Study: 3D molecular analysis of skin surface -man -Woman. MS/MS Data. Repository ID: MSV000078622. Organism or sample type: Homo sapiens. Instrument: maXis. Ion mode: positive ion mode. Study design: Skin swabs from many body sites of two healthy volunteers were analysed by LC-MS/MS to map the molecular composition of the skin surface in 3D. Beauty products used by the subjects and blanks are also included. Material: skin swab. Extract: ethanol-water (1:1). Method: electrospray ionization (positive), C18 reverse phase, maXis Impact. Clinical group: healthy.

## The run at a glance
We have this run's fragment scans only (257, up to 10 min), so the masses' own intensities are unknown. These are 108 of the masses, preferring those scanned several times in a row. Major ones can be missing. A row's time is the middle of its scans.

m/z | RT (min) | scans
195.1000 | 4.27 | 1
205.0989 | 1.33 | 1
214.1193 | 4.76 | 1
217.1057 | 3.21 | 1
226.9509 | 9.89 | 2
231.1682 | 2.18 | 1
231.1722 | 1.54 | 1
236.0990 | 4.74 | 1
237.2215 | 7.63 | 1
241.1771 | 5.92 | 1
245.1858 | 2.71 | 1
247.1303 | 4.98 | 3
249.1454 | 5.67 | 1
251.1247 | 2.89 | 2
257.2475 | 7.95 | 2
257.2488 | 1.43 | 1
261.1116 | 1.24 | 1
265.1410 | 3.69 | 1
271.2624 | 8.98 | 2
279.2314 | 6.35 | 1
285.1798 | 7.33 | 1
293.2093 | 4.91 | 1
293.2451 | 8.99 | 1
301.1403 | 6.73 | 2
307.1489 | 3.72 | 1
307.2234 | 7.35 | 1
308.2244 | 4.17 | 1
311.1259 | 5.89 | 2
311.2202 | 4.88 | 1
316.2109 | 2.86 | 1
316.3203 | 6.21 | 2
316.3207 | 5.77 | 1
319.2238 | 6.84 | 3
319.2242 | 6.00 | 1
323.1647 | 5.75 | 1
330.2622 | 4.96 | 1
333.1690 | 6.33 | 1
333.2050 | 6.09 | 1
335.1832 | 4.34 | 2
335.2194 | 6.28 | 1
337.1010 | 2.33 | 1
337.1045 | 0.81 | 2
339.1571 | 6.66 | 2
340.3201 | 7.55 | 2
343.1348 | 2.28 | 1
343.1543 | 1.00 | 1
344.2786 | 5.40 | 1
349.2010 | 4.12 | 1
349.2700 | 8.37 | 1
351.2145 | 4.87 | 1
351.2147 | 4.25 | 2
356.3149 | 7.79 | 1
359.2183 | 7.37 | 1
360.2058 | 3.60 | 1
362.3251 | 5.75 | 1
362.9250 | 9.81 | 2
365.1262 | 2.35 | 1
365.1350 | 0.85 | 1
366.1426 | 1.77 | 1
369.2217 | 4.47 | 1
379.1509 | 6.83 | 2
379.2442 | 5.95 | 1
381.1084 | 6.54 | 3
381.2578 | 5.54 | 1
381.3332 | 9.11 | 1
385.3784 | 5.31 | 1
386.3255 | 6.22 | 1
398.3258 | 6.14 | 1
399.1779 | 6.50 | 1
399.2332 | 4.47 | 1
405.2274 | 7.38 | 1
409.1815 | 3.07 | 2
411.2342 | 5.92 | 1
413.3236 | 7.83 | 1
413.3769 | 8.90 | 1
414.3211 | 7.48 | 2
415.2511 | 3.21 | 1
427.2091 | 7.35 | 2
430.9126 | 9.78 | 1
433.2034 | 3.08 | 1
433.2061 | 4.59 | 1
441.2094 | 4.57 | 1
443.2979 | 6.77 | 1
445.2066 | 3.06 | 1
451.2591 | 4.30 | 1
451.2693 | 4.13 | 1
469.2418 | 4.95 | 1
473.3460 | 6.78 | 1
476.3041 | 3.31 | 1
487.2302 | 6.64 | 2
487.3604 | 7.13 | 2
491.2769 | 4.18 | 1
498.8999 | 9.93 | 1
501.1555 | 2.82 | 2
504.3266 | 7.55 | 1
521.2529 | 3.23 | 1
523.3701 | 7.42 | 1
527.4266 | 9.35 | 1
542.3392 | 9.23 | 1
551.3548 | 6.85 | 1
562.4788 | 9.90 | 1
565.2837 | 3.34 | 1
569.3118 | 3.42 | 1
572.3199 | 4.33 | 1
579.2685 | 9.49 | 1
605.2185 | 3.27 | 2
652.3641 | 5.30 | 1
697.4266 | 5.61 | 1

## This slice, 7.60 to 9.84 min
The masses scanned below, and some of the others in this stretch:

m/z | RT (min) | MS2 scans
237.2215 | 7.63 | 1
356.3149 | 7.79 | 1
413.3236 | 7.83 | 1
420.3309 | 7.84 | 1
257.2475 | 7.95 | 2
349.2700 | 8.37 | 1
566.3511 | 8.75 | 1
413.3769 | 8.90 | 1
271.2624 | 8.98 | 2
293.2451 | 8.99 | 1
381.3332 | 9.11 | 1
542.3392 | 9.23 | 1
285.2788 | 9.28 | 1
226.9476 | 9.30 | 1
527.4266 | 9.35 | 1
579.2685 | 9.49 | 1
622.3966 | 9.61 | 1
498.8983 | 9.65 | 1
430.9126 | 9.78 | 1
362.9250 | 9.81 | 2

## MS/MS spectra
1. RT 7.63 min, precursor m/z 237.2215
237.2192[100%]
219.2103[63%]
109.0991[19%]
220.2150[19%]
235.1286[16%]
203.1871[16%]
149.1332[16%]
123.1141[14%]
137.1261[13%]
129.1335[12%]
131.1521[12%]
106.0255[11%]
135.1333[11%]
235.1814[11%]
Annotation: Best ion formula, uncertain: C16H29O+. Some main peaks are unassigned, so the spectrum may be mixed.

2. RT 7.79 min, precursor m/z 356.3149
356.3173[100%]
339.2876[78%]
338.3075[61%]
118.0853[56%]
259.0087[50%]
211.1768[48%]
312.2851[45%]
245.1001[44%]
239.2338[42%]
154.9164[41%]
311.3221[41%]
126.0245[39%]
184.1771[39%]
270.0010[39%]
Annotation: Best ion formula, uncertain: C21H42NO3+. Some main peaks are unassigned, so the spectrum may be mixed.

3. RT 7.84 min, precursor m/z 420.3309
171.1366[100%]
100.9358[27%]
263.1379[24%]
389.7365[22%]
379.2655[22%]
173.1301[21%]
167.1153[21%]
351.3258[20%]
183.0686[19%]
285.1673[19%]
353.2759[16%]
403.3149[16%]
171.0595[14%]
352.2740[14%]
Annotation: Best ion formula, uncertain: C22H46NO6+. A better scan would help confirm this. Some main peaks are unassigned, so the spectrum may be mixed.

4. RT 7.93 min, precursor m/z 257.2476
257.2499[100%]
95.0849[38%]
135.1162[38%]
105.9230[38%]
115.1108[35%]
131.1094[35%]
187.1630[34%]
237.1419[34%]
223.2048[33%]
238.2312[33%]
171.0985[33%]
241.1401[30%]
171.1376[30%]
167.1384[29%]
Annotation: Best ion formula, uncertain: C16H33O2+. Some main peaks are unassigned, so the spectrum may be mixed.

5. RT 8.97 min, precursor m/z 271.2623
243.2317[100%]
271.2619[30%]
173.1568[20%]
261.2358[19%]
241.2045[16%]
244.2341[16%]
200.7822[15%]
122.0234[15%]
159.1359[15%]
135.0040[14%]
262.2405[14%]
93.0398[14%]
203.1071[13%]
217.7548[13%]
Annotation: C17H35O2+; most likely C17H34O2 as [M+H]+. No structure assigned. Some main peaks are unassigned, so the spectrum may be mixed.

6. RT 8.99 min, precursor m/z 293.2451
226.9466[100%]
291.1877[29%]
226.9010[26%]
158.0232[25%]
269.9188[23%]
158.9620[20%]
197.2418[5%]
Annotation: Appears at about the same time as scan 5, and the two masses fit one molecule, C17H34O2, as [M+H]+ there and [M+Na]+ here. Going by this scan only: Best ion formula, uncertain: C14H33N2O4+. A better scan would help confirm this. Some main peaks are unassigned, so the spectrum may be mixed.

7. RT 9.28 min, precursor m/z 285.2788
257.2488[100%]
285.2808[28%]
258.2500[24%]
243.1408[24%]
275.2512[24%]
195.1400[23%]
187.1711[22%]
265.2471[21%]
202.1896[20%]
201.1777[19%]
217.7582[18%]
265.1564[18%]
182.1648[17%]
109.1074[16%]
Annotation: [M+H]+ of C18H36O2; a weak lead is ethyl hexadecanoate, CCCCCCCCCCCCCCCC(=O)OCC or something close to it. Some main peaks are unassigned, so the spectrum may be mixed.

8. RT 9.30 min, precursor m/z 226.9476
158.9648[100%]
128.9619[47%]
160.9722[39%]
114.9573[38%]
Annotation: Likely inorganic or metal-containing ion. Estimated probability 0.65.

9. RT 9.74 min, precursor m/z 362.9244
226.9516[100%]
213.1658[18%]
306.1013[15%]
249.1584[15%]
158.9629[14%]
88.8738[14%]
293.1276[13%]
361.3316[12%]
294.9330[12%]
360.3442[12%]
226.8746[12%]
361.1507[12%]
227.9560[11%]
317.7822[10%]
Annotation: Likely salt cluster ion. A better scan would help confirm this. Estimated probability 0.71.

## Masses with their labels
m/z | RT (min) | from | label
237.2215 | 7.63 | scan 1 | tentatively C16H29O+ (the spectrum may be mixed)
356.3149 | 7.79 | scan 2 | tentatively C21H42NO3+ (the spectrum may be mixed)
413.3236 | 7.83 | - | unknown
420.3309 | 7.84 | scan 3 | tentatively C22H46NO6+ (the spectrum may be mixed)
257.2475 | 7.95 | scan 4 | tentatively C16H33O2+ (the spectrum may be mixed)
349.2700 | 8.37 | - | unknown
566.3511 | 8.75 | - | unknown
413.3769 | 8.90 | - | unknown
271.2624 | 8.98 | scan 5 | probably C17H34O2 [M+H]+ (the spectrum may be mixed)
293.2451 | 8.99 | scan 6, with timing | tentatively C14H33N2O4+ (the spectrum may be mixed), though it may just be [M+Na]+ of the molecule that gives 271.2624 (C17H34O2)
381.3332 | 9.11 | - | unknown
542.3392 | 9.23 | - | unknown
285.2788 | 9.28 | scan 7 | tentatively ethyl hexadecanoate or an isomer, C18H36O2 [M+H]+ (the spectrum may be mixed)
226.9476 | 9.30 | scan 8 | probably an inorganic or metal-containing ion
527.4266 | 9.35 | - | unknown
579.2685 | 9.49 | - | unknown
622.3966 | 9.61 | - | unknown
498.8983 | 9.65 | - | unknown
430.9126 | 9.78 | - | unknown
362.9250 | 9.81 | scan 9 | probably a salt cluster ion